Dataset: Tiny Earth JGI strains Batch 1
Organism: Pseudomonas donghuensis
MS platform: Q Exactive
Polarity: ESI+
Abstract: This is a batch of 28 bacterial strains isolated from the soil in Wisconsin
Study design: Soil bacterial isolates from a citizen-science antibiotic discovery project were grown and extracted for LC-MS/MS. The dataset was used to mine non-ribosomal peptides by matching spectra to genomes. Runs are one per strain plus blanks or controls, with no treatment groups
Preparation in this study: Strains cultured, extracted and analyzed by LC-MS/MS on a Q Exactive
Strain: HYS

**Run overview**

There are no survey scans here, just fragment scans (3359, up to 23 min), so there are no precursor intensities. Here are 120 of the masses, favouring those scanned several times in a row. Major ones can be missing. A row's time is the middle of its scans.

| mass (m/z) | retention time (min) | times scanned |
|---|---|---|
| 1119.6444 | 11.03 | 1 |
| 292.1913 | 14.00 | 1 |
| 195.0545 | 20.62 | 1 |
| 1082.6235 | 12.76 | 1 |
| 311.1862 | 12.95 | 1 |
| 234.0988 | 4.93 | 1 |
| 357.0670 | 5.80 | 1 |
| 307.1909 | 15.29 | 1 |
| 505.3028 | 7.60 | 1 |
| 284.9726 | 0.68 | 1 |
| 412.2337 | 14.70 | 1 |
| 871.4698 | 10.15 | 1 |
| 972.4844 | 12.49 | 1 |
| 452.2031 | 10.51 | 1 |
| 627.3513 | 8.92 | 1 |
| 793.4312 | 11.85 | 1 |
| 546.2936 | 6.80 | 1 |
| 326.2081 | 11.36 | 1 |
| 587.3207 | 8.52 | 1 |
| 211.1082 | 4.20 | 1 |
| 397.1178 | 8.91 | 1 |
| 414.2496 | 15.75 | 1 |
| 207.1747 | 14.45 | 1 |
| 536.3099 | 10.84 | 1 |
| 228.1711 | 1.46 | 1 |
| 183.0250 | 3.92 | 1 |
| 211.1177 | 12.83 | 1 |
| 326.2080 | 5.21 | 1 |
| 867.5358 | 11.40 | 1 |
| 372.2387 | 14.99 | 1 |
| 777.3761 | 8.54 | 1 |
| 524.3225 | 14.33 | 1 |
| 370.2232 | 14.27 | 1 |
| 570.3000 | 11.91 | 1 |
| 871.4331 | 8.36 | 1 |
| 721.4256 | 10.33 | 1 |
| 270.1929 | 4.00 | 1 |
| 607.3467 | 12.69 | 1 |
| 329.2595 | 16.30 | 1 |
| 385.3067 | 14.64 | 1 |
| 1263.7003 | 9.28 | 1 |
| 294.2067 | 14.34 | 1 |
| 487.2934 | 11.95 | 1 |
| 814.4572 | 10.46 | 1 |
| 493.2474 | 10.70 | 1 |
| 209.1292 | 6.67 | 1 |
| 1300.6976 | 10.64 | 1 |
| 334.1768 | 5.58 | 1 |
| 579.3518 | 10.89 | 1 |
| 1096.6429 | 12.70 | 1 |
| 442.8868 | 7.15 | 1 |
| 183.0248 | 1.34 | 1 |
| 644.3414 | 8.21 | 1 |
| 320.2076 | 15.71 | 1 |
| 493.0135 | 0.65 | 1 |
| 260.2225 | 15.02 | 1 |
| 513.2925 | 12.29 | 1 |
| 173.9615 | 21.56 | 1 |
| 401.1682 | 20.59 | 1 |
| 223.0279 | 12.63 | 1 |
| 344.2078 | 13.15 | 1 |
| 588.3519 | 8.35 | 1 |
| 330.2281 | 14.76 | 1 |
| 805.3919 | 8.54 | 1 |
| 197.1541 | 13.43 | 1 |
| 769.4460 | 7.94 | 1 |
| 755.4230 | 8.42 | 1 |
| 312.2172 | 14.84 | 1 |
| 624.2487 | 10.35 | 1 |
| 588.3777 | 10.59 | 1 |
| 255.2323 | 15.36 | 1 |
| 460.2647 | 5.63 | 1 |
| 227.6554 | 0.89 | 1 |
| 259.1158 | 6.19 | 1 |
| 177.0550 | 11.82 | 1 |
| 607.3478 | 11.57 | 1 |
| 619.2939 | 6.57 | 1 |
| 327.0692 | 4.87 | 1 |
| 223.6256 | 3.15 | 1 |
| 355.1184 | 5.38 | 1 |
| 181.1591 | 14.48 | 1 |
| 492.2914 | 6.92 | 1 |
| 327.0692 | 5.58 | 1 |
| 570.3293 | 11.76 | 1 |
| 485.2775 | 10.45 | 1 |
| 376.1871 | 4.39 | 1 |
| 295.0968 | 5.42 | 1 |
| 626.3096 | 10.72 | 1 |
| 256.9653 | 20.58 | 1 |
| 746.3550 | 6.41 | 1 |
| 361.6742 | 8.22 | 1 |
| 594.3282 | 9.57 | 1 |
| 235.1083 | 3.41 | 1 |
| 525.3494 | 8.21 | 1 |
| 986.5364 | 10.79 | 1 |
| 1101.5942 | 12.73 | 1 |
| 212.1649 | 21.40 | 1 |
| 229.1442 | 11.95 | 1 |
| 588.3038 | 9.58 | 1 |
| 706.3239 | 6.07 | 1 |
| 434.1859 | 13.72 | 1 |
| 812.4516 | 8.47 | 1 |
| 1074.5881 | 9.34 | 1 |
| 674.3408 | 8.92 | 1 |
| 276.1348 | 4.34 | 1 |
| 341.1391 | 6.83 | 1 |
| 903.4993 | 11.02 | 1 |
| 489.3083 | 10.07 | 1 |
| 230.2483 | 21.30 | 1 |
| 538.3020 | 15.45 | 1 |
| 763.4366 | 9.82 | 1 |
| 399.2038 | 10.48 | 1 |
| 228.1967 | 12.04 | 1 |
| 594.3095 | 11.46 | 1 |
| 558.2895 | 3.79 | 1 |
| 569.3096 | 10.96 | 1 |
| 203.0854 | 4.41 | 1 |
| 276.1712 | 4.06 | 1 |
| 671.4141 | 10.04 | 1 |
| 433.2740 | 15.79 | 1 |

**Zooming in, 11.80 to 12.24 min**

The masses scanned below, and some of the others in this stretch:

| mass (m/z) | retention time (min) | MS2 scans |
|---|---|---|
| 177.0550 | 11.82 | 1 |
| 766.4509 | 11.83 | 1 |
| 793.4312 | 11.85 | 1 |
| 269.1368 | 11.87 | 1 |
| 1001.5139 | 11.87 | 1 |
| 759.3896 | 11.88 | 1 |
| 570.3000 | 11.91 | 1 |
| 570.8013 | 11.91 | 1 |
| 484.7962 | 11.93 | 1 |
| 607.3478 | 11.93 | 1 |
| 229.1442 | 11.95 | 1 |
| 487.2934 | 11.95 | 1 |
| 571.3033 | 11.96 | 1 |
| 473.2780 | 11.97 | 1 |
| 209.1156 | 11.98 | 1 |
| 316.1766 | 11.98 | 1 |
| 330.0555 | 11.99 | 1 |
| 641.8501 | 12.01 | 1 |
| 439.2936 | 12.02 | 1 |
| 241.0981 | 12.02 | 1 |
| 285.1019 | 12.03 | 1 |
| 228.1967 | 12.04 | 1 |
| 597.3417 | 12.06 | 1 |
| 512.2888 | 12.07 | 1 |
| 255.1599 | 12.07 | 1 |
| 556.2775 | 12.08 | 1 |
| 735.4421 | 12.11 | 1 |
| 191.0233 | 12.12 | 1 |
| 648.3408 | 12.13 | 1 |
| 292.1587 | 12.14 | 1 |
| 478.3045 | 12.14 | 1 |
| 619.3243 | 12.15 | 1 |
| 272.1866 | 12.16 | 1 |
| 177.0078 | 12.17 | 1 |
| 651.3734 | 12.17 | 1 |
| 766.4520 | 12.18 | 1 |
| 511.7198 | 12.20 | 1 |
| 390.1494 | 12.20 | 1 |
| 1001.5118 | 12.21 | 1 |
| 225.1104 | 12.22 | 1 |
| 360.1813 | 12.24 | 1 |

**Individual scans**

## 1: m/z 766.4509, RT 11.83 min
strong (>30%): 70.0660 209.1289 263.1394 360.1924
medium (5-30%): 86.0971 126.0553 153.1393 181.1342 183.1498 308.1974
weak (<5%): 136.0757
Likely formula C40H59N7O8 ([M+H]+, ion C40H60N7O8+).
Peaks:
- m/z 360.1924 C19H26N3O4+
- m/z 308.1974 C16H26N3O3+
- m/z 263.1394 C14H19N2O3+
- m/z 209.1289 C11H17N2O2+
- m/z 183.1498 C10H19N2O+
- m/z 181.1342 C10H17N2O+
- m/z 153.1393 C9H17N2+
- m/z 136.0757 C8H10NO+
- m/z 126.0553 C6H8NO2+
- m/z 86.0971 C5H12N+
- m/z 70.0660 C4H8N+

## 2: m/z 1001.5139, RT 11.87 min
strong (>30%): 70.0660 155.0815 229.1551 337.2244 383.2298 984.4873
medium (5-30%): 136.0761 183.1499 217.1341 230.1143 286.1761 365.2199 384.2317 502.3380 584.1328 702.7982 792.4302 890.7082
Likely formula C50H68N10O12 ([M+H]+, ion C50H69N10O12+). A better scan would help confirm this.
Peaks:
- m/z 984.4873 C50H66N9O12+
- m/z 584.1328 C30H22N3O10+
- m/z 337.2244 C17H29N4O3+
- m/z 230.1143 C9H16N3O4+
- m/z 229.1551 C11H21N2O3+
- m/z 217.1341 C13H17N2O+
- m/z 183.1499 C10H19N2O+
- m/z 155.0815 C7H11N2O2+
- m/z 136.0761 C8H10NO+
- m/z 70.0660 C4H8N+
Chance of each structure for C50H68N10O12 [M+H]+:
- CCC(C)C(NC(=O)C1CCCN1C(=O)CNC(=O)C1CCCN1C(=O)C(Cc1ccccc1)NC(=O)C1CCCN1C(=O)C(N)Cc1ccc(O)cc1)C(=O)N1CCCC1C(=O)NC(CC(N)=O)C(=O)O 33%
- something else 67%

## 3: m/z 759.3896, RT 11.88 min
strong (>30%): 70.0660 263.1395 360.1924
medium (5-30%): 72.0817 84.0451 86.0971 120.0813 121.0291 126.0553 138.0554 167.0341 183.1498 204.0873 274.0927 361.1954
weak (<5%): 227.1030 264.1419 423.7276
Small ions: 138.0554 C7H8NO2+, 126.0553 C6H8NO2+, 120.0813 C8H10N+, 86.0971 C5H12N+, 84.0451 C4H6NO+. Possible markers: 86.0971 (leucine or isoleucine immonium). No confident formula. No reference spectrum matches.

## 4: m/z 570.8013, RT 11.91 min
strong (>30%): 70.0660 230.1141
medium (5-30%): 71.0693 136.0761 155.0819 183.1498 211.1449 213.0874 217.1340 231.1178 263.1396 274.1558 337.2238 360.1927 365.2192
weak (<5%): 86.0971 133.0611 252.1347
Small ions: 155.0819 C7H11N2O2+, 136.0761 C8H10NO+. No confident formula. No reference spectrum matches.

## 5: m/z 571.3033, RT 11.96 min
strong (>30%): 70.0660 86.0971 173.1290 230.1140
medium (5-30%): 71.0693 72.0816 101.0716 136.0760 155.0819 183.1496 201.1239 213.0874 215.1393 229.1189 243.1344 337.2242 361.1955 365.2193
Small ions: 173.1290 C8H17N2O2+, 155.0819 C7H11N2O2+, 136.0760 C8H10NO+, 101.0716 C4H9N2O+, 86.0971 C5H12N+. Possible markers: 86.0971 (leucine or isoleucine immonium). No confident formula. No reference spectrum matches.

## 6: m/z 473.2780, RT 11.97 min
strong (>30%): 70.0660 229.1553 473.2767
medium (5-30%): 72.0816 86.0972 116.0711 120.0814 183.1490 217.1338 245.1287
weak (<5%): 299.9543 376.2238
Likely formula C25H36N4O5 ([M+H]+, ion C25H37N4O5+).
Peaks:
- m/z 473.2767 C25H37N4O5+ (precursor)
- m/z 376.2238 C20H30N3O4+
- m/z 245.1287 C14H17N2O2+
- m/z 229.1553 C11H21N2O3+
- m/z 217.1338 C13H17N2O+
- m/z 183.1490 C10H19N2O+
- m/z 120.0814 C8H10N+
- m/z 116.0711 C5H10NO2+
- m/z 86.0972 C5H12N+
- m/z 72.0816 C4H10N+
- m/z 70.0660 C4H8N+
Chance of each structure for C25H36N4O5 [M+H]+:
- CCC(C)C(NC(=O)C1CCCN1C(=O)C(Cc1ccccc1)NC(=O)C1CCCN1)C(=O)O (in silico) 16%
- CC(C)CC(NC(=O)C1CCCN1C(=O)C(Cc1ccccc1)NC(=O)C1CCCN1)C(=O)O (in silico) 5%
- something else 79%

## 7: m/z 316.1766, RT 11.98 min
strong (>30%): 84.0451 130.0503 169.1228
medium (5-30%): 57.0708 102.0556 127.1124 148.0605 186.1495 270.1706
Likely formula C15H25NO6 ([M+H]+, ion C15H26NO6+).
Peaks:
- m/z 270.1706 C14H24NO4+
- m/z 186.1495 C10H20NO2+
- m/z 169.1228 C10H17O2+
- m/z 148.0605 C5H10NO4+
- m/z 130.0503 C5H8NO3+
- m/z 127.1124 C8H15O+
- m/z 102.0556 C4H8NO2+
- m/z 84.0451 C4H6NO+
- m/z 57.0708 C4H9+
Chance of each structure for C15H25NO6 [M+H]+:
- CCCCCCCC(=O)CC(=O)NC(CCC(=O)O)C(=O)O (in silico) 15%
- CCCCCCCC(=O)CC(=O)C(=O)NC(CCO)C(=O)O (in silico) 4%
- something else 81%

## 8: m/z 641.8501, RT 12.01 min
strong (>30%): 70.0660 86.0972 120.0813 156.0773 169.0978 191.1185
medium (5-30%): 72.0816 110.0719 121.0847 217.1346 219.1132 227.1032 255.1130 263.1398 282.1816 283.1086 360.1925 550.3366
Small ions: 169.0978 C8H13N2O2+, 156.0773 C6H10N3O2+, 120.0813 C8H10N+, 110.0719 C5H8N3+, 86.0972 C5H12N+. Possible markers: 120.0813 (phenylalanine immonium), 86.0972 (leucine or isoleucine immonium). No confident formula. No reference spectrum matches.

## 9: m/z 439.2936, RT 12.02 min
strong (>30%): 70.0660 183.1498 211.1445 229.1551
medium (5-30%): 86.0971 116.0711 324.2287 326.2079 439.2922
Likely formula C22H38N4O5 ([M+H]+, ion C22H39N4O5+).
Peaks:
- m/z 439.2922 C22H39N4O5+ (precursor)
- m/z 326.2079 C16H28N3O4+
- m/z 324.2287 C17H30N3O3+
- m/z 229.1551 C11H21N2O3+
- m/z 211.1445 C11H19N2O2+
- m/z 183.1498 C10H19N2O+
- m/z 116.0711 C5H10NO2+
- m/z 86.0971 C5H12N+
- m/z 70.0660 C4H8N+
Chance of each structure for C22H38N4O5 [M+H]+:
- CC(C)CC(N)C(=O)N1CCCC1C(=O)N1CCCC1C(=O)NC(CC(C)C)C(=O)O 4%
- CCC(C)C(NC(=O)C1CCCN1C(=O)C1CCCN1C(=O)C(N)CC(C)C)C(=O)O (in silico) 4%
- CCC(C)C(N)C(=O)N1CCCC1C(=O)N1CCCC1C(=O)NC(C(=O)O)C(C)CC (in silico) 3%
- CCC(C)C(N)C(=O)N1CCCC1C(=O)N1CCCC1C(=O)NC(CC(C)C)C(=O)O (in silico) 3%
- something else 86%

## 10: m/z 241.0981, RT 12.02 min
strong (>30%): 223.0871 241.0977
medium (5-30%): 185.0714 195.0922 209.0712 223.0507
Likely formula C14H12N2O2 ([M+H]+, ion C14H13N2O2+).
Peaks:
- m/z 241.0977 C14H13N2O2+ (precursor)
- m/z 223.0871 C14H11N2O+
- m/z 209.0712 C13H9N2O+
- m/z 195.0922 C13H11N2+
- m/z 185.0714 C11H9N2O+
Chance of each structure for C14H12N2O2 [M+H]+:
- CC(O)C(=O)c1nccc2c1[nH]c1ccccc12 (in silico) 12%
- something else 88%

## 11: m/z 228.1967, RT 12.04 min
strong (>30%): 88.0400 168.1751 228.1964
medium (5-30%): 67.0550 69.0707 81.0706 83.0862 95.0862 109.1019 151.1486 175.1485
Likely formula C13H25NO2 ([M+H]+, ion C13H26NO2+).
Peaks:
- m/z 228.1964 C13H26NO2+ (precursor)
- m/z 175.1485 C13H19+
- m/z 168.1751 C11H22N+
- m/z 151.1486 C11H19+
- m/z 109.1019 C8H13+
- m/z 95.0862 C7H11+
- m/z 88.0400 C3H6NO2+
- m/z 83.0862 C6H11+
- m/z 81.0706 C6H9+
- m/z 69.0707 C5H9+
- m/z 67.0550 C5H7+

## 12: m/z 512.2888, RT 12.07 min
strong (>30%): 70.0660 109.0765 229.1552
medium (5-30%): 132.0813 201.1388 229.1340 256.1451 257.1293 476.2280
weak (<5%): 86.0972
Likely formula C27H37N5O5 ([M+H]+, ion C27H38N5O5+).
Peaks:
- m/z 257.1293 C15H17N2O2+
- m/z 256.1451 C15H18N3O+
- m/z 229.1552 C11H21N2O3+
- m/z 229.1340 C14H17N2O+
- m/z 201.1388 C13H17N2+
- m/z 132.0813 C9H10N+
- m/z 109.0765 C6H9N2+
- m/z 86.0972 C5H12N+
- m/z 70.0660 C4H8N+

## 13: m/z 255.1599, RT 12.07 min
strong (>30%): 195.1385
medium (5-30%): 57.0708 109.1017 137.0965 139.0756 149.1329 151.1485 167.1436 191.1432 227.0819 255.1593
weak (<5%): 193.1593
The ion is C14H23O4+.
Peaks:
- m/z 255.1593 C14H23O4+ (precursor)
- m/z 195.1385 C12H19O2+
- m/z 193.1593 C13H21O+
- m/z 191.1432 C13H19O+
- m/z 167.1436 C11H19O+
- m/z 151.1485 C11H19+
- m/z 149.1329 C11H17+
- m/z 139.0756 C8H11O2+
- m/z 137.0965 C9H13O+
- m/z 109.1017 C8H13+
- m/z 57.0708 C4H9+

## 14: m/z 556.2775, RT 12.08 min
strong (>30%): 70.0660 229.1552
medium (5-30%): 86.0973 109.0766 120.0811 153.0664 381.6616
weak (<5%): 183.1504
Small ions: 153.0664 C7H9N2O2+, 120.0811 C8H10N+, 109.0766 C6H9N2+. No confident formula. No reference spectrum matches.

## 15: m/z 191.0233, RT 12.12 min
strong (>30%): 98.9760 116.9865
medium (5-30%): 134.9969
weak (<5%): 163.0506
Likely calcium adduct ion: CaC5H11O5+.

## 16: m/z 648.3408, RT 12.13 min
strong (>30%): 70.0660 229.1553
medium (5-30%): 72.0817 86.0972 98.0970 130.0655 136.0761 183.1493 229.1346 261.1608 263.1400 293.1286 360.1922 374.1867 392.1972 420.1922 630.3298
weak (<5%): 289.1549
Likely formula C35H45N5O7 ([M+H]+, ion C35H46N5O7+).
Peaks:
- m/z 630.3298 C35H44N5O6+
- m/z 420.1922 C24H26N3O4+
- m/z 392.1972 C23H26N3O3+
- m/z 374.1867 C23H24N3O2+
- m/z 360.1922 C19H26N3O4+
- m/z 293.1286 C18H17N2O2+
- m/z 289.1549 C16H21N2O3+
- m/z 263.1400 C14H19N2O3+
- m/z 261.1608 C15H21N2O2+
- m/z 229.1553 C11H21N2O3+
- m/z 229.1346 C14H17N2O+
- m/z 183.1493 C10H19N2O+
- m/z 136.0761 C8H10NO+
- m/z 130.0655 C9H8N+
- m/z 98.0970 C6H12N+
- m/z 86.0972 C5H12N+
- m/z 72.0817 C4H10N+
- m/z 70.0660 C4H8N+

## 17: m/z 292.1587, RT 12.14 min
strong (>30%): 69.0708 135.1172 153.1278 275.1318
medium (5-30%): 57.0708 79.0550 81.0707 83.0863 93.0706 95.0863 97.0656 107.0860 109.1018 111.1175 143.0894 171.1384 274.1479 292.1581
The ion is C13H26NO4S+.
Peaks:
- m/z 292.1581 C13H26NO4S+ (precursor)
- m/z 275.1318 C13H23O4S+
- m/z 274.1479 C13H24NO3S+
- m/z 171.1384 C10H19O2+
- m/z 153.1278 C10H17O+
- m/z 143.0894 C8H15S+
- m/z 135.1172 C10H15+
- m/z 111.1175 C8H15+
- m/z 109.1018 C8H13+
- m/z 107.0860 C8H11+
- m/z 97.0656 C6H9O+
- m/z 95.0863 C7H11+
- m/z 93.0706 C7H9+
- m/z 83.0863 C6H11+
- m/z 81.0707 C6H9+
- m/z 79.0550 C6H7+
- m/z 69.0708 C5H9+
- m/z 57.0708 C4H9+

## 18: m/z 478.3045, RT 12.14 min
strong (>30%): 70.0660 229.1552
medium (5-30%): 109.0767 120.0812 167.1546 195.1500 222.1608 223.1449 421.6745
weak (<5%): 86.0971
Small ions: 167.1546 C10H19N2+, 120.0812 C8H10N+, 109.0767 C6H9N2+. No confident formula. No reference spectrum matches.

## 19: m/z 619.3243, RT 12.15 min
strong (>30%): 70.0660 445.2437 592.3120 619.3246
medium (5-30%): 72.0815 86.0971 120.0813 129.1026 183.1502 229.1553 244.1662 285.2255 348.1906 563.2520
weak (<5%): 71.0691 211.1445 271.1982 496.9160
Small ions: 129.1026 C6H13N2O+, 120.0813 C8H10N+, 86.0971 C5H12N+, 72.0815 C4H10N+. Possible markers: 86.0971 (leucine or isoleucine immonium). No confident formula. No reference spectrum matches.

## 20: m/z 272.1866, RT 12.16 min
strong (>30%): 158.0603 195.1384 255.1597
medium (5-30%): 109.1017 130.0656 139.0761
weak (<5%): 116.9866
Likely formula C14H22O4 ([M+NH4]+, ion C14H26NO4+).
Peaks:
- m/z 255.1597 C14H23O4+
- m/z 195.1384 C12H19O2+
- m/z 139.0761 C8H11O2+
- m/z 109.1017 C8H13+

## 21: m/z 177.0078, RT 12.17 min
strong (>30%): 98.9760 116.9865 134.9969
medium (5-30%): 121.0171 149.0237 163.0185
Likely calcium adduct ion: CaC4H9O5+.

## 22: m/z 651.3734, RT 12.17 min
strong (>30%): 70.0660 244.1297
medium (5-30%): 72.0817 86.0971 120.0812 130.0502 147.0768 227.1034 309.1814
Ion formula probably C31H51N6O9+.
Peaks:
- m/z 309.1814 C16H25N2O4+
- m/z 244.1297 C10H18N3O4+
- m/z 227.1034 C10H15N2O4+
- m/z 147.0768 C5H11N2O3+
- m/z 130.0502 C5H8NO3+
- m/z 120.0812 C8H10N+
- m/z 86.0971 C5H12N+
- m/z 72.0817 C4H10N+
- m/z 70.0660 C4H8N+

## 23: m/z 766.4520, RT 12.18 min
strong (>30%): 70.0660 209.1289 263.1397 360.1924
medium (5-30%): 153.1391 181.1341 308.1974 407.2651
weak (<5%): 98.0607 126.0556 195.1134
Likely formula C40H59N7O8 ([M+H]+, ion C40H60N7O8+).
Peaks:
- m/z 407.2651 C20H39O8+
- m/z 360.1924 C19H26N3O4+
- m/z 308.1974 C16H26N3O3+
- m/z 263.1397 C14H19N2O3+
- m/z 209.1289 C11H17N2O2+
- m/z 195.1134 C10H15N2O2+
- m/z 181.1341 C10H17N2O+
- m/z 153.1391 C9H17N2+
- m/z 126.0556 C6H8NO2+
- m/z 98.0607 C5H8NO+
- m/z 70.0660 C4H8N+

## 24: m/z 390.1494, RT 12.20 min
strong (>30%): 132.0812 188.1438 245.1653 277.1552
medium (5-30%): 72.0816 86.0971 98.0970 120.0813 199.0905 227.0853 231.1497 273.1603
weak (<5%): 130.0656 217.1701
Candidate ion formulas, none certain: C19H24N3O4S+, score 0.55. If right, neutral C19H23N3O4S, [M+H]+. Under C19H24N3O4S+: peaks explained: 277.1552 C15H21N2O3+, 273.1603 C16H21N2O2+, 245.1653 C15H21N2O+, 231.1497 C14H19N2O+, 227.0853 C10H15N2O2S+, 217.1701 C14H21N2+, 199.0905 C9H15N2OS+, 188.1438 C13H18N+, 132.0812 C9H10N+, 130.0656 C9H8N+, 120.0813 C8H10N+, 98.0970 C6H12N+, 86.0971 C5H12N+, 72.0816 C4H10N+. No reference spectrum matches.

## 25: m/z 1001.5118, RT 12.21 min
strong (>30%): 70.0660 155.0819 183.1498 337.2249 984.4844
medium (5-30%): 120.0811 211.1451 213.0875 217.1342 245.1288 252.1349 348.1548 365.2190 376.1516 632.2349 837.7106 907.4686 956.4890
[M+H]+ of C50H68N10O12; a weak lead is CCC(C)C(NC(=O)C1CCCN1C(=O)CNC(=O)C1CCCN1C(=O)C(Cc1ccccc1)NC(=O)C1CCCN1C(=O)C(N)Cc1ccc(O)cc1)C(=O)N1CCCC1C(=O)NC(CC(N)=O)C(=O)O or something close to it. A better scan would help confirm this.
Peaks:
- m/z 984.4844 C50H66N9O12+
- m/z 956.4890 C49H66N9O11+
- m/z 907.4686 C44H63N10O11+
- m/z 376.1516 C18H22N3O6+
- m/z 348.1548 C13H18N9O3+
- m/z 337.2249 C17H29N4O3+
- m/z 252.1349 C12H18N3O3+
- m/z 245.1288 C14H17N2O2+
- m/z 217.1342 C13H17N2O+
- m/z 213.0875 C9H13N2O4+
- m/z 211.1451 C11H19N2O2+
- m/z 183.1498 C10H19N2O+
- m/z 155.0819 C7H11N2O2+
- m/z 120.0811 C8H10N+
- m/z 70.0660 C4H8N+
Chance of each structure for C50H68N10O12 [M+H]+:
- CCC(C)C(NC(=O)C1CCCN1C(=O)CNC(=O)C1CCCN1C(=O)C(Cc1ccccc1)NC(=O)C1CCCN1C(=O)C(N)Cc1ccc(O)cc1)C(=O)N1CCCC1C(=O)NC(CC(N)=O)C(=O)O 37%
- something else 63%

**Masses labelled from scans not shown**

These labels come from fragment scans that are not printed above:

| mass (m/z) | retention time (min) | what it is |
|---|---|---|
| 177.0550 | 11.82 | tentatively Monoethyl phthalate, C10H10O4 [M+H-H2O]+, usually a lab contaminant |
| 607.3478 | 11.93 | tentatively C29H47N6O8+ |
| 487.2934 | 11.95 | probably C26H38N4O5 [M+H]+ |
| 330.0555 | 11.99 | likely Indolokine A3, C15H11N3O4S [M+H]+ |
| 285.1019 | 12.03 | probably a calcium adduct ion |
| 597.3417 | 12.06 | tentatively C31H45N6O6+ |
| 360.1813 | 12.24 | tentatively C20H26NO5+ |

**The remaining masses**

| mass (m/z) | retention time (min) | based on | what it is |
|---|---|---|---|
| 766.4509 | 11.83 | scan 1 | probably C40H59N7O8 [M+H]+ |
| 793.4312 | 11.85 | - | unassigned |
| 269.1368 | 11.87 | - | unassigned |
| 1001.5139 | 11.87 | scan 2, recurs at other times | probably C50H68N10O12 [M+H]+ (perhaps background, or a peak's tail) |
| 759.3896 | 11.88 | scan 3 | unassigned |
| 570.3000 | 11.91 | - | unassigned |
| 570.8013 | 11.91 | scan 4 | unassigned |
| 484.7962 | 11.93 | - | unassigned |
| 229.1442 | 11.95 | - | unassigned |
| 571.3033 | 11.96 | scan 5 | unassigned |
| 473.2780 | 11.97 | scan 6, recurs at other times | probably C25H36N4O5 [M+H]+ (perhaps background, or a peak's tail) |
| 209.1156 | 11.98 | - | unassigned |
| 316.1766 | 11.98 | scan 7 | probably C15H25NO6 [M+H]+ |
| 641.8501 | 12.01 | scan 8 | unassigned |
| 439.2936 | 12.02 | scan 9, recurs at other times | probably C22H38N4O5 [M+H]+ (perhaps background, or a peak's tail) |
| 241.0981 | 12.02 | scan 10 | probably C14H12N2O2 [M+H]+ |
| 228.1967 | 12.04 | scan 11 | probably C13H25NO2 [M+H]+ |
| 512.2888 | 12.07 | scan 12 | probably C27H37N5O5 [M+H]+ |
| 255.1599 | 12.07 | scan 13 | C14H23O4+ |
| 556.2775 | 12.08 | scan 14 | unassigned |
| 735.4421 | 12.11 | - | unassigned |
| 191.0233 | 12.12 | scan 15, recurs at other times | probably a calcium adduct ion (perhaps background, or a peak's tail) |
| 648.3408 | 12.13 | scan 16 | probably C35H45N5O7 [M+H]+ |
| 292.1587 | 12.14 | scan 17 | C13H26NO4S+ |
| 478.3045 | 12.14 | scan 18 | unassigned |
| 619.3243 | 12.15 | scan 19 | unassigned |
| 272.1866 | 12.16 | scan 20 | probably C14H22O4 [M+NH4]+ |
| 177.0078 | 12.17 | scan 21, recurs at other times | probably a calcium adduct ion (perhaps background, or a peak's tail) |
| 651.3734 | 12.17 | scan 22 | tentatively C31H51N6O9+ |
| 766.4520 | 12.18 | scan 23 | probably C40H59N7O8 [M+H]+ |
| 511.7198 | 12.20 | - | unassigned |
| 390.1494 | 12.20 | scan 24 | unassigned |
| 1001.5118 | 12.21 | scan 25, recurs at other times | tentatively CCC(C)C(NC(=O)C1CCCN1C(=O)CNC(=O)C1CCCN1C(=O)C(Cc1ccccc1)NC(=O)C1CCCN1C(=O)C(N)Cc1ccc(O)cc1)C(=O)N1CCCC1C(=O)NC(CC(N)=O)C(=O)O or an isomer, C50H68N10O12 [M+H]+ (perhaps background, or a peak's tail) |
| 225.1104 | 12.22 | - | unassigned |